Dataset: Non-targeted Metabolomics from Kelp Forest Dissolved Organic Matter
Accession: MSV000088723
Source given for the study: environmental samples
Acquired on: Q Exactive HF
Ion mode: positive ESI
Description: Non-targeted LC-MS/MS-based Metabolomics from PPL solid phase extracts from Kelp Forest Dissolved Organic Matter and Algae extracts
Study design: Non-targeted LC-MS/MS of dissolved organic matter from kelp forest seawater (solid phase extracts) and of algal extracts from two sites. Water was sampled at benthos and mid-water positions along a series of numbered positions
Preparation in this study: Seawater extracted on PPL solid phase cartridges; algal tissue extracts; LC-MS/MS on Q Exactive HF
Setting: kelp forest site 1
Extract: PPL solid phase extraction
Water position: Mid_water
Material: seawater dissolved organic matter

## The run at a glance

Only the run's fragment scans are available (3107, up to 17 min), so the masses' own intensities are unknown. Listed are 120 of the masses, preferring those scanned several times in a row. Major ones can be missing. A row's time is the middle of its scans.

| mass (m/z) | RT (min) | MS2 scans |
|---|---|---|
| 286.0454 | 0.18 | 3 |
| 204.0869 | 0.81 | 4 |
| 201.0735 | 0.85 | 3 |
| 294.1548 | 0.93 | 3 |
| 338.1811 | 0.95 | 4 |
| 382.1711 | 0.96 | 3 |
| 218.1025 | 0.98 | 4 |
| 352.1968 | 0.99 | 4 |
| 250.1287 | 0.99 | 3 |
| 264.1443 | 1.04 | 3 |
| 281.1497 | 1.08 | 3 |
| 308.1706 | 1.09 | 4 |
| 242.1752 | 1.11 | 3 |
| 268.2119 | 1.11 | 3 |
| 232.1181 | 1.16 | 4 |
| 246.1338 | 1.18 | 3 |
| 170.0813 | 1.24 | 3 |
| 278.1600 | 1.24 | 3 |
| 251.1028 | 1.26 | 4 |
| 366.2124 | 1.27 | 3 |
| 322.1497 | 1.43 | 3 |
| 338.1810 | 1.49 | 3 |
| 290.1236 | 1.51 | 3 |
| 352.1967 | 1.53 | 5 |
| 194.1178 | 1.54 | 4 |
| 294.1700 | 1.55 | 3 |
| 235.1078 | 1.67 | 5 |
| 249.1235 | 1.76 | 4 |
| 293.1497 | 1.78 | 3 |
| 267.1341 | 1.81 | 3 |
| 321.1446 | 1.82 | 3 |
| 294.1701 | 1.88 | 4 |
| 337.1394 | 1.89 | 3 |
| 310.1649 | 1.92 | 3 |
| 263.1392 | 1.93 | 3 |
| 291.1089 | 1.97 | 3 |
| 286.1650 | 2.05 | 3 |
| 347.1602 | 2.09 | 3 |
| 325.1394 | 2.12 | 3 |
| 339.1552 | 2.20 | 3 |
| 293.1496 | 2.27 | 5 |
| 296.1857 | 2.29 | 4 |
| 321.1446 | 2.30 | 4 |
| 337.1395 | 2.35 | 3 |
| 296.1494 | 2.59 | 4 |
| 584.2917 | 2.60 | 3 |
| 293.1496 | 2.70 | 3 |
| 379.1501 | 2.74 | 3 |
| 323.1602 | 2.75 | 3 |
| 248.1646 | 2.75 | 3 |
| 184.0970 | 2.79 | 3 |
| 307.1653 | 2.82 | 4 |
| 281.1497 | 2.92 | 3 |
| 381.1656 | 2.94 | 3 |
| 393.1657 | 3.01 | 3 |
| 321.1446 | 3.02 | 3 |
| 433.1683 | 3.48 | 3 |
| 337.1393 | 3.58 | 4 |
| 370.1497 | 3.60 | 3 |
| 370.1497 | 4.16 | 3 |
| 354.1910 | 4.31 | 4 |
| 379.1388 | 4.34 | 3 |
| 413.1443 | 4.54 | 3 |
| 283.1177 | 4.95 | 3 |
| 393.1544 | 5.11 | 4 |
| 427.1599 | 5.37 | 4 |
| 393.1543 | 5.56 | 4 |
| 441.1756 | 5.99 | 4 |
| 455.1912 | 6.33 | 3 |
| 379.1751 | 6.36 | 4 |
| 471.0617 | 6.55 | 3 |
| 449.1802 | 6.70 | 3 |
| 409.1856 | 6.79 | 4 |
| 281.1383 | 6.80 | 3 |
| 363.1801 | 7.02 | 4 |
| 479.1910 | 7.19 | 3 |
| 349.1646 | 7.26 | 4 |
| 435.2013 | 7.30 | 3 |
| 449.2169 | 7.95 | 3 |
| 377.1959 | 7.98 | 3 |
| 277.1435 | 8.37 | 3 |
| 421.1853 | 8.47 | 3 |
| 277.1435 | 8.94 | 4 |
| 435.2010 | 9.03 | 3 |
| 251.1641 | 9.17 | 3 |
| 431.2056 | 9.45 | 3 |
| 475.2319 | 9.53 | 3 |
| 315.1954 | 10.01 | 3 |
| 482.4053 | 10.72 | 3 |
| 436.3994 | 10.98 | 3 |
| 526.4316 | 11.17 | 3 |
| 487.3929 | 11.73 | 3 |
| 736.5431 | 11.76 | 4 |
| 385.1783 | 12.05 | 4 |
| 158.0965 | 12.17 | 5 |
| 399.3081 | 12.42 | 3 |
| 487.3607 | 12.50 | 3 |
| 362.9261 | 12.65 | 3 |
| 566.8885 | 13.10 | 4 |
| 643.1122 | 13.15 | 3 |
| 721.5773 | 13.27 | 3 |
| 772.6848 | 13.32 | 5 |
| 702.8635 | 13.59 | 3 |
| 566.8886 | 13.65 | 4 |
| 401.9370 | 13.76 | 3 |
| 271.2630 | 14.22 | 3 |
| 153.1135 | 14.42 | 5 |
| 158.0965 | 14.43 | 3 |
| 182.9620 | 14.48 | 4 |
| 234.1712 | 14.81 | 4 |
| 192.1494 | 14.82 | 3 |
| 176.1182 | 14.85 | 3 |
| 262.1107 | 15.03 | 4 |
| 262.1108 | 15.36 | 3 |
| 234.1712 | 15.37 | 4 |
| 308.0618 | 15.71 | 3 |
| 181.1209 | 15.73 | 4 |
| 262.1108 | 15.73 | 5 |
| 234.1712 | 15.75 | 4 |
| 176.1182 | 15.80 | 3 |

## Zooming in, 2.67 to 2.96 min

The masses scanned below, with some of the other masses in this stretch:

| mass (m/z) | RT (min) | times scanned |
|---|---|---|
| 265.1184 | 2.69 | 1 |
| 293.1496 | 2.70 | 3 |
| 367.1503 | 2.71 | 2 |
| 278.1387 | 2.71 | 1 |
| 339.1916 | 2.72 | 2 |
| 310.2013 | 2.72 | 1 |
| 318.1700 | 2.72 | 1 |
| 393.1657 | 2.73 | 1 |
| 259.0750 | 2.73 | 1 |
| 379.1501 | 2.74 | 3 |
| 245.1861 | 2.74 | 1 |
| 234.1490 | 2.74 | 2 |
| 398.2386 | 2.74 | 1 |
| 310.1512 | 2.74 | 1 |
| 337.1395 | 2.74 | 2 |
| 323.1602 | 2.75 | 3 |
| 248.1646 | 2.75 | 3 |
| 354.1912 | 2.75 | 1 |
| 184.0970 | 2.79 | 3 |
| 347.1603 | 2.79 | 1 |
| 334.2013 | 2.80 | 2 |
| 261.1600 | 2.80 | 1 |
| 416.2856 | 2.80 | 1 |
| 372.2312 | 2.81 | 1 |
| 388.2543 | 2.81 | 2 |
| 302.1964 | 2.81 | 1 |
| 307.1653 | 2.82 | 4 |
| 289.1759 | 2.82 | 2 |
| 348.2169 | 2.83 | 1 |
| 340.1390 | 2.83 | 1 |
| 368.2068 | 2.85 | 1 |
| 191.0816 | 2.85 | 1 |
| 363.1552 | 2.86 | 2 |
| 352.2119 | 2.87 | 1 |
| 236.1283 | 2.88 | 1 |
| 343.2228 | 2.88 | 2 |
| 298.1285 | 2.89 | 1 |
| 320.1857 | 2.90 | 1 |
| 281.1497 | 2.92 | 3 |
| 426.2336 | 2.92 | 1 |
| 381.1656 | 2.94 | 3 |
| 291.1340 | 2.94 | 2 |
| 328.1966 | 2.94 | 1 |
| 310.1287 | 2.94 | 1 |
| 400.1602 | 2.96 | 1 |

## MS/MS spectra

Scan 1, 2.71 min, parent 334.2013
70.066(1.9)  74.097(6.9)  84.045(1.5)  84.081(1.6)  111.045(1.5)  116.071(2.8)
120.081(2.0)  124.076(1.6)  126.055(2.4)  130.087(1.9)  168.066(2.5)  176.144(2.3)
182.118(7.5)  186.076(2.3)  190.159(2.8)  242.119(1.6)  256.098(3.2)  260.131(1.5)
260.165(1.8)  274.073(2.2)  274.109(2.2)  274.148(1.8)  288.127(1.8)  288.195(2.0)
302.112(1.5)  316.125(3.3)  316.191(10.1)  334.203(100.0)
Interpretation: Likely formula C19H27NO4 ([M+H]+, ion C19H28NO4+).
Peaks:
- m/z 334.203 C19H28NO4+ (precursor)
- m/z 316.191 C19H26NO3+
- m/z 260.165 C16H22NO2+
- m/z 190.159 C13H20N+
- m/z 186.076 C8H12NO4+
- m/z 182.118 C10H16NO2+
- m/z 176.144 C12H18N+
- m/z 168.066 C8H10NO3+
- m/z 130.087 C6H12NO2+
- m/z 126.055 C6H8NO2+
- m/z 124.076 C7H10NO+
- m/z 120.081 C8H10N+
- m/z 116.071 C5H10NO2+
- m/z 111.045 C6H7O2+
- m/z 84.081 C5H10N+
- m/z 84.045 C4H6NO+
- m/z 74.097 C4H12N+
- m/z 70.066 C4H8N+

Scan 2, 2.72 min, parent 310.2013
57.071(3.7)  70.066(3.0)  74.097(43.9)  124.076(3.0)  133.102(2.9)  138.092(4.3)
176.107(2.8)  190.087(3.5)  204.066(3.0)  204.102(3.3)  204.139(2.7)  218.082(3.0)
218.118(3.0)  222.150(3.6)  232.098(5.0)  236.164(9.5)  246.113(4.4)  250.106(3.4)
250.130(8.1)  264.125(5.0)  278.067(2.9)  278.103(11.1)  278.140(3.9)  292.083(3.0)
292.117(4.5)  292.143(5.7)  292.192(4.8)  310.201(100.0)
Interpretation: Ion formula C17H28NO4+; adduct and structure open.
Peaks:
- m/z 310.201 C17H28NO4+ (precursor)
- m/z 292.192 C17H26NO3+
- m/z 236.164 C14H22NO2+
- m/z 222.150 C13H20NO2+
- m/z 204.139 C13H18NO+
- m/z 176.107 C11H14NO+
- m/z 138.092 C8H12NO+
- m/z 133.102 C10H13+
- m/z 124.076 C7H10NO+
- m/z 74.097 C4H12N+
- m/z 70.066 C4H8N+
- m/z 57.071 C4H9+

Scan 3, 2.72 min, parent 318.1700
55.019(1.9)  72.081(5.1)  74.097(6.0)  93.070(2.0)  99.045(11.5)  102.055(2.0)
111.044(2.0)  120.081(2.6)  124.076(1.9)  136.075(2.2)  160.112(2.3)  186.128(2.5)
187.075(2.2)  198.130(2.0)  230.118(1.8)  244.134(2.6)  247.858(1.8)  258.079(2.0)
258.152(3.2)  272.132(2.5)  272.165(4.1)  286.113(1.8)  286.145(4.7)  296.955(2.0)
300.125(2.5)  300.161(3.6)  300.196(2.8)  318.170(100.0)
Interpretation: Ion formula C18H24NO4+; adduct and structure open.
Peaks:
- m/z 318.170 C18H24NO4+ (precursor)
- m/z 300.161 C18H22NO3+
- m/z 286.145 C17H20NO3+
- m/z 272.165 C17H22NO2+
- m/z 244.134 C15H18NO2+
- m/z 230.118 C14H16NO2+
- m/z 187.075 C12H11O2+
- m/z 186.128 C13H16N+
- m/z 160.112 C11H14N+
- m/z 136.075 C8H10NO+
- m/z 124.076 C7H10NO+
- m/z 120.081 C8H10N+
- m/z 111.044 C6H7O2+
- m/z 102.055 C4H8NO2+
- m/z 99.045 C5H7O2+
- m/z 93.070 C7H9+
- m/z 74.097 C4H12N+
- m/z 72.081 C4H10N+
- m/z 55.019 C3H3O+

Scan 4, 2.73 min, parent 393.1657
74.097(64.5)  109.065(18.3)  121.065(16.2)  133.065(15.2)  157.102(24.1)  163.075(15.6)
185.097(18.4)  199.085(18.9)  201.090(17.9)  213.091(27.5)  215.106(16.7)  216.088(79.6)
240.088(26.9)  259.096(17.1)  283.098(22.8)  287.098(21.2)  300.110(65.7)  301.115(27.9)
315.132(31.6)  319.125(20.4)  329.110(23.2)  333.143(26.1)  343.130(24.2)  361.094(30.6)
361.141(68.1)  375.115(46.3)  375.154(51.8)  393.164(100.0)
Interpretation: Tentative composition C19H25N2O7+.
Peaks:
- m/z 393.164 C19H25N2O7+ (precursor)
- m/z 361.141 C18H21N2O6+
- m/z 343.130 C18H19N2O5+
- m/z 315.132 C14H21NO7+•
- m/z 300.110 C16H16N2O4+•
- m/z 259.096 C15H15O4+
- m/z 240.088 C11H14NO5+
- m/z 215.106 C14H15O2+
- m/z 213.091 C14H13O2+
- m/z 185.097 C13H13O+
- m/z 163.075 C10H11O2+
- m/z 157.102 C12H13+
- m/z 133.065 C9H9O+
- m/z 121.065 C8H9O+
- m/z 109.065 C7H9O+
- m/z 74.097 C4H12N+

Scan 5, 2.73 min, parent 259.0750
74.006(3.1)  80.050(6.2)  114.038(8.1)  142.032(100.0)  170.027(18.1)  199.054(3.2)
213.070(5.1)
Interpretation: Likely formula C10H14N2O4S ([M+H]+, ion C10H15N2O4S+). Class: Carboxylic acids and derivatives.
Peaks:
- m/z 213.070 C9H13N2O2S+
- m/z 170.027 C7H8NO2S+
- m/z 142.032 C6H8NOS+
- m/z 114.038 C5H8NS+
- m/z 80.050 C5H6N+

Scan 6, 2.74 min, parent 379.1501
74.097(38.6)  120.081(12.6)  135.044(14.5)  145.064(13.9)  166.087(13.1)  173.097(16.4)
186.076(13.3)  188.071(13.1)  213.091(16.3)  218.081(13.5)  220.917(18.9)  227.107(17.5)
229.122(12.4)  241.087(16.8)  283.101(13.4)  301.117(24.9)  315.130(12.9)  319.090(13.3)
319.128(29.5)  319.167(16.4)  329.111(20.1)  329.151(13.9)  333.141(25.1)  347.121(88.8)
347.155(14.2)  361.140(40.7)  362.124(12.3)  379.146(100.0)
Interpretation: Mass differences fit NH3 to 362.124, H2O to 361.140. By mass alone: 120.081 C8H10N+, 74.097 C4H12N+.

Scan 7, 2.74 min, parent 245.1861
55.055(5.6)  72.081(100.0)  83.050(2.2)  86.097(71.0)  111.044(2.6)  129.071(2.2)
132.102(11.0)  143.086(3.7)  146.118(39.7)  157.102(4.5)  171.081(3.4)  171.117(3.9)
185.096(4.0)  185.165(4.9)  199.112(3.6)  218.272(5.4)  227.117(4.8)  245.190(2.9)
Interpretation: Likely formula C12H24N2O3 ([M+H]+, ion C12H25N2O3+). Class: Carboxylic acids and derivatives.
Peaks:
- m/z 185.165 C10H21N2O+
- m/z 146.118 C7H16NO2+
- m/z 132.102 C6H14NO2+
- m/z 86.097 C5H12N+
- m/z 72.081 C4H10N+
- m/z 55.055 C4H7+

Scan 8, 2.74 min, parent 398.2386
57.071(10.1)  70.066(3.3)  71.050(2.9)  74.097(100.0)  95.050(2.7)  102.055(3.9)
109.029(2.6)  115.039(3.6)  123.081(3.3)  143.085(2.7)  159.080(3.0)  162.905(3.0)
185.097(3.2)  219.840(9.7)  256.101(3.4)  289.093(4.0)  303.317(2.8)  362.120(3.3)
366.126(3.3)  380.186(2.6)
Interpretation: By mass alone: 74.097 C4H12N+. Ranked ion formulas (unconfirmed): C17H36NO9+, score 0.39.

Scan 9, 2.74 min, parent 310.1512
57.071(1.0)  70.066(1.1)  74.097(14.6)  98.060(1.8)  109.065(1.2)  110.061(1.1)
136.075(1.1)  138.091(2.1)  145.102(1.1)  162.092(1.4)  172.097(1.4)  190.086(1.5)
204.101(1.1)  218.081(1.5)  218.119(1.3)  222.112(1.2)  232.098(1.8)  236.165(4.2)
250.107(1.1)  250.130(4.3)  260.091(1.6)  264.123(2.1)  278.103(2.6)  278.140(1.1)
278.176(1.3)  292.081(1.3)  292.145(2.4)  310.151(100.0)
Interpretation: Mass differences fit C2H4O2 to 250.130. By mass alone: 172.097 C8H14NO3+, 138.091 C8H12NO+, 136.075 C8H10NO+, 109.065 C7H9O+, 98.060 C5H8NO+, 74.097 C4H12N+, 70.066 C4H8N+.

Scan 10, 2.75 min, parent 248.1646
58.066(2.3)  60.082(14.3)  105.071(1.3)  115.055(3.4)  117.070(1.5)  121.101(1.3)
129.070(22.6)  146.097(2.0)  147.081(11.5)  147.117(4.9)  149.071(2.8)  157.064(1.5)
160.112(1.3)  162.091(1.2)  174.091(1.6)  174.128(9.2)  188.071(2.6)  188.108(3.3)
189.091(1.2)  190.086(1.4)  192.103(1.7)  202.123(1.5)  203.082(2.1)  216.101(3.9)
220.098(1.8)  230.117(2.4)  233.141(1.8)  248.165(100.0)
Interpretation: Ion formula C15H22NO2+; adduct and structure open.
Peaks:
- m/z 248.165 C15H22NO2+ (precursor)
- m/z 202.123 C13H16NO+
- m/z 192.103 C11H14NO2+
- m/z 190.086 C11H12NO2+
- m/z 189.091 C12H13O2+
- m/z 188.108 C12H14NO+
- m/z 174.128 C12H16N+
- m/z 174.091 C11H12NO+
- m/z 162.091 C10H12NO+
- m/z 160.112 C11H14N+
- m/z 147.117 C11H15+
- m/z 147.081 C10H11O+
- m/z 146.097 C10H12N+
- m/z 129.070 C10H9+
- m/z 121.101 C9H13+
- m/z 117.070 C9H9+
- m/z 115.055 C9H7+
- m/z 105.071 C8H9+
- m/z 60.082 C3H10N+
- m/z 58.066 C3H8N+

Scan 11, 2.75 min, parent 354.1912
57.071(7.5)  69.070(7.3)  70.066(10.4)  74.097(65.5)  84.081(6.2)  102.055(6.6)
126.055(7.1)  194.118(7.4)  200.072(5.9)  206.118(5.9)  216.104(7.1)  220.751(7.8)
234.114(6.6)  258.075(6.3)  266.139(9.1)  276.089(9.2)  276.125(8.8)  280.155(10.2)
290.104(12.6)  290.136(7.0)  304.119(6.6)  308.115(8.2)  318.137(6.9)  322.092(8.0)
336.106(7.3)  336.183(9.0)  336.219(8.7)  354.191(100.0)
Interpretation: Likely formula C18H27NO6 ([M+H]+, ion C18H28NO6+).
Peaks:
- m/z 354.191 C18H28NO6+ (precursor)
- m/z 280.155 C15H22NO4+
- m/z 266.139 C14H20NO4+
- m/z 206.118 C12H16NO2+
- m/z 194.118 C11H16NO2+
- m/z 126.055 C6H8NO2+
- m/z 102.055 C4H8NO2+
- m/z 84.081 C5H10N+
- m/z 74.097 C4H12N+
- m/z 70.066 C4H8N+
- m/z 69.070 C5H9+
- m/z 57.071 C4H9+

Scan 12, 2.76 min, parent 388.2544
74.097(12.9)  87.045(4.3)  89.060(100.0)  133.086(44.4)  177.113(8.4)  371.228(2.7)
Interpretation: Likely Octaethylene glycol, OCCOCCOCCOCCOCCOCCOCCOCCO (C16H34O9, [M+NH4]+). Class: Organooxygen compounds.
Ranked candidates for C16H34O9 [M+NH4]+:
- 90% Octaethylene glycol, OCCOCCOCCOCCOCCOCCOCCOCCO
- 10% none of these
Peaks:
- m/z 177.113 C8H17O4+ (piece *CCOCCOCCOCCO)
- m/z 133.086 C6H13O3+ (piece *CCOCCOCCO)
- m/z 89.060 C4H9O2+ (piece *CCOCCO)
- m/z 87.045 C4H7O2+

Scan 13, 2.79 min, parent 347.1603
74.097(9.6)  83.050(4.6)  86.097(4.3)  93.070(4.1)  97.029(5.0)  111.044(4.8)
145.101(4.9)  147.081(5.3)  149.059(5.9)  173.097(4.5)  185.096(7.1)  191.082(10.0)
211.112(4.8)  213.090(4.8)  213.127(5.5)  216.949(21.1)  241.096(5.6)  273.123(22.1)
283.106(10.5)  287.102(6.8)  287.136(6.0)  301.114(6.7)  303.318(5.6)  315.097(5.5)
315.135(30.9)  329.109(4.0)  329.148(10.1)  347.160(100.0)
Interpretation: Likely formula C18H22N2O5 ([M+H]+, ion C18H23N2O5+).
Peaks:
- m/z 347.160 C18H23N2O5+ (precursor)
- m/z 315.135 C17H19N2O4+
- m/z 287.102 C15H15N2O4+
- m/z 213.127 C15H17O+
- m/z 211.112 C15H15O+
- m/z 191.082 C10H11N2O2+
- m/z 185.096 C13H13O+
- m/z 173.097 C12H13O+
- m/z 149.059 C9H9O2+
- m/z 147.081 C10H11O+
- m/z 145.101 C11H13+
- m/z 111.044 C6H7O2+
- m/z 97.029 C5H5O2+
- m/z 93.070 C7H9+
- m/z 86.097 C5H12N+
- m/z 83.050 C5H7O+
- m/z 74.097 C4H12N+

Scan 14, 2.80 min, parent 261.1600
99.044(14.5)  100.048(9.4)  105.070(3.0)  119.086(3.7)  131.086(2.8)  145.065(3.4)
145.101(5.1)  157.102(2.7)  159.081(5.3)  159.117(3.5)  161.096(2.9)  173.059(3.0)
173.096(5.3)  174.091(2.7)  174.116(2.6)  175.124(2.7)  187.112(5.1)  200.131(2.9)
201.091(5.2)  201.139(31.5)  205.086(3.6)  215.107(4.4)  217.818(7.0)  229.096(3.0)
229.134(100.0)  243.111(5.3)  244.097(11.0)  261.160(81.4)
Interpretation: Tentative composition C15H21N2O2+.
Peaks:
- m/z 261.160 C15H21N2O2+ (precursor)
- m/z 229.134 C14H17N2O+
- m/z 215.107 C14H15O2+
- m/z 201.139 C13H17N2+
- m/z 201.091 C13H13O2+
- m/z 187.112 C13H15O+
- m/z 173.096 C12H13O+
- m/z 159.081 C11H11O+
- m/z 145.101 C11H13+
- m/z 99.044 C5H7O2+

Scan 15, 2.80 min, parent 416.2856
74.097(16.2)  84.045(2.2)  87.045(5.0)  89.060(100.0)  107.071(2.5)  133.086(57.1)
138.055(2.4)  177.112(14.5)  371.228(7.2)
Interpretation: Likely formula C18H38O9 ([M+NH4]+, ion C18H42NO9+). Class: Organooxygen compounds.
Ranked candidates for C18H38O9 [M+NH4]+:
- 41% 3,6,9,12,15,18,21,24-octaoxahexacosan-1-ol, CCOCCOCCOCCOCCOCCOCCOCCOCCO
- 59% none of these
Peaks:
- m/z 371.228 C16H35O9+
- m/z 177.112 C8H17O4+
- m/z 133.086 C6H13O3+
- m/z 89.060 C4H9O2+
- m/z 87.045 C4H7O2+

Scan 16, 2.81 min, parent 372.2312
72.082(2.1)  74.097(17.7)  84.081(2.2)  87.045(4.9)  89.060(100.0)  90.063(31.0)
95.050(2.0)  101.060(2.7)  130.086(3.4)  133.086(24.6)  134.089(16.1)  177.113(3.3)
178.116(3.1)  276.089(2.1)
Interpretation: Tentatively Octaethylene glycol, OCCOCCOCCOCCOCCOCCOCCOCCO (C16H34O9, [M+H]+). What was isolated is the M+1 isotope of that ion.

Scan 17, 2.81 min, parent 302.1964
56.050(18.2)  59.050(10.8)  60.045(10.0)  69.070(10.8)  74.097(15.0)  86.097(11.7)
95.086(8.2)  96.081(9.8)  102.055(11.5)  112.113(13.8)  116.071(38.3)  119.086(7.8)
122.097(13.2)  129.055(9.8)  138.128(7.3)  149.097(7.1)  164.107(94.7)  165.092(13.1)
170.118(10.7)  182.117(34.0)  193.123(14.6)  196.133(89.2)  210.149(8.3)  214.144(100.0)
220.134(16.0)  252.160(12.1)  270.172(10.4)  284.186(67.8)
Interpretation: Likely formula C15H27NO5 ([M+H]+, ion C15H28NO5+).
Peaks:
- m/z 284.186 C15H26NO4+
- m/z 252.160 C14H22NO3+
- m/z 220.134 C13H18NO2+
- m/z 214.144 C11H20NO3+
- m/z 210.149 C12H20NO2+
- m/z 196.133 C11H18NO2+
- m/z 193.123 C12H17O2+
- m/z 182.117 C10H16NO2+
- m/z 170.118 C9H16NO2+
- m/z 165.092 C10H13O2+
- m/z 164.107 C10H14NO+
- m/z 149.097 C10H13O+
- m/z 138.128 C9H16N+
- m/z 129.055 C6H9O3+
- m/z 122.097 C8H12N+
- m/z 119.086 C9H11+
- m/z 116.071 C5H10NO2+
- m/z 112.113 C7H14N+
- m/z 102.055 C4H8NO2+
- m/z 96.081 C6H10N+
- m/z 95.086 C7H11+
- m/z 86.097 C5H12N+
- m/z 74.097 C4H12N+
- m/z 69.070 C5H9+
- m/z 60.045 C2H6NO+
- m/z 59.050 C3H7O+
- m/z 56.050 C3H6N+

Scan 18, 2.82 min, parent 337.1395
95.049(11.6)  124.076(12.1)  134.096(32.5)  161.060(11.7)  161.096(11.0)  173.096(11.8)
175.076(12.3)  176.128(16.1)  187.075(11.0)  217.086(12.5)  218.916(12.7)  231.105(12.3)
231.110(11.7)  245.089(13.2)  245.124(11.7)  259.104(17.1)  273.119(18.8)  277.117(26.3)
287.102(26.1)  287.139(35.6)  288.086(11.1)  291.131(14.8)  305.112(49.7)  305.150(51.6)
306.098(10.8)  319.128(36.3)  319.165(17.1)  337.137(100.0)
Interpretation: Mass differences fit CH5N to 306.098. By mass alone: 173.096 C12H13O+, 134.096 C9H12N+, 124.076 C7H10NO+, 95.049 C6H7O+.

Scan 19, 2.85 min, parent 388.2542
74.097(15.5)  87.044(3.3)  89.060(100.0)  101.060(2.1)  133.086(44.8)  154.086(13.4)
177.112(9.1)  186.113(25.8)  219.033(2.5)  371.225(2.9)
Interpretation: Ion formula C16H38NO9+; adduct and structure open. Class: Organooxygen compounds.
Peaks:
- m/z 186.113 C9H16NO3+
- m/z 177.112 C8H17O4+
- m/z 154.086 C8H12NO2+
- m/z 133.086 C6H13O3+
- m/z 89.060 C4H9O2+

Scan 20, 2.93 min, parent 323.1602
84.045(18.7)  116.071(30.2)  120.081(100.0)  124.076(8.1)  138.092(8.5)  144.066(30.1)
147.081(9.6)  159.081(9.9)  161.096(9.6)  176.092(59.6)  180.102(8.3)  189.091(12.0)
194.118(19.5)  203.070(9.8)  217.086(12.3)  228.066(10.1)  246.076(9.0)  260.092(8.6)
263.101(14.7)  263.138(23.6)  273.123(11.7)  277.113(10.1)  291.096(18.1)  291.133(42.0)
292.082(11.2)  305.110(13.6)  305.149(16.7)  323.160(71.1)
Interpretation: Tentative composition C16H23N2O5+. This scan alone may not settle the call.
Peaks:
- m/z 323.160 C16H23N2O5+ (precursor)
- m/z 291.133 C15H19N2O4+
- m/z 273.123 C15H17N2O3+
- m/z 260.092 C14H14NO4+
- m/z 246.076 C13H12NO4+
- m/z 228.066 C13H10NO3+
- m/z 217.086 C13H13O3+
- m/z 203.070 C12H11O3+
- m/z 194.118 C11H16NO2+
- m/z 189.091 C12H13O2+
- m/z 180.102 C10H14NO2+
- m/z 176.092 C7H14NO4+
- m/z 161.096 C11H13O+
- m/z 159.081 C11H11O+
- m/z 147.081 C10H11O+
- m/z 144.066 C6H10NO3+
- m/z 138.092 C8H12NO+
- m/z 124.076 C7H10NO+
- m/z 120.081 C8H10N+
- m/z 116.071 C5H10NO2+
- m/z 84.045 C4H6NO+

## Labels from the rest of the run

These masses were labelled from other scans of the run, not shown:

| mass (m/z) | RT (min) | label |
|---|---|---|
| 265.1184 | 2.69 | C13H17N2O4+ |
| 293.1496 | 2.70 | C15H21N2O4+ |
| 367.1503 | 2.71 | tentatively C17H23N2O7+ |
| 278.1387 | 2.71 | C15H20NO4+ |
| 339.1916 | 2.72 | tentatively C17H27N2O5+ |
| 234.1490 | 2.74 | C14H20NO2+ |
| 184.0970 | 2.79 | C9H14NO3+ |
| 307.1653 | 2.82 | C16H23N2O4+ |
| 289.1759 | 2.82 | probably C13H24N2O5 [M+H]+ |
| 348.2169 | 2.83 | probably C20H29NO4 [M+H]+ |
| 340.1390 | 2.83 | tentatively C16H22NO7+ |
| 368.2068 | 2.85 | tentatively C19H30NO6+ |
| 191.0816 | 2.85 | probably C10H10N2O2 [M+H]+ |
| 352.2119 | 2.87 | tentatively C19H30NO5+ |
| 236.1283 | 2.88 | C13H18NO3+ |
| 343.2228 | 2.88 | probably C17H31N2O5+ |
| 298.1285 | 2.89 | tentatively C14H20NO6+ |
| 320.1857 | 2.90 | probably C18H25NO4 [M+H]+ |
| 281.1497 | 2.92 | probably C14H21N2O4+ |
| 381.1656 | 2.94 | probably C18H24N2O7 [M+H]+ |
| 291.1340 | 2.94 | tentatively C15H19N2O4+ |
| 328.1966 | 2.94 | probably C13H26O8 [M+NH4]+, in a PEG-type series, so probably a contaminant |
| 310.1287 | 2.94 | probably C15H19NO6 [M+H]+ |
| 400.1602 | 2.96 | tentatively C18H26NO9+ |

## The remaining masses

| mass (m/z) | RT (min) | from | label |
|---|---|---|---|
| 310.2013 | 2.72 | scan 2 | C17H28NO4+ |
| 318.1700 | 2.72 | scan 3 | C18H24NO4+ |
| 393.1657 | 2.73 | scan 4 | tentatively C19H25N2O7+ |
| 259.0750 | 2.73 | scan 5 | probably C10H14N2O4S [M+H]+ |
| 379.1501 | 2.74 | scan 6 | not assigned |
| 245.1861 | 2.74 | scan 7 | probably C12H24N2O3 [M+H]+ |
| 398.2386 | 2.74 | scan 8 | not assigned |
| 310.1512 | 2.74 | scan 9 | not assigned |
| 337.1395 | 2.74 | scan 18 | not assigned |
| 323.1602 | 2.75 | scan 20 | tentatively C16H23N2O5+ |
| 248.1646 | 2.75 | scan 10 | C15H22NO2+ |
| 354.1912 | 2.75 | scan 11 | probably C18H27NO6 [M+H]+ |
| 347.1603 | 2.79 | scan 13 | probably C18H22N2O5 [M+H]+ |
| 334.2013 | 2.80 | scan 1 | probably C19H27NO4 [M+H]+ |
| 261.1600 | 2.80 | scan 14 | tentatively C15H21N2O2+ |
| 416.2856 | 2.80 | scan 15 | probably C18H38O9 [M+NH4]+, in a PEG-type series, so probably a contaminant |
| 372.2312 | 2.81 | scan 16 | perhaps an isotope peak of C16H35O9+ |
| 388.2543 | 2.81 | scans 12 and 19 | likely Octaethylene glycol, C16H34O9 [M+NH4]+, usually a lab contaminant |
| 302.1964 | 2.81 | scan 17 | probably C15H27NO5 [M+H]+ |
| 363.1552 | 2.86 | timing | probably [M+H-H2O]+ of the molecule that gives 381.1656 (C18H24N2O7) |
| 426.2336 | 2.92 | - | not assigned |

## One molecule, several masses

- At 2.94 min, 2 masses probably come from one molecule, C18H24N2O7: 381.1656 [M+H]+ and 363.1552 [M+H-H2O]+.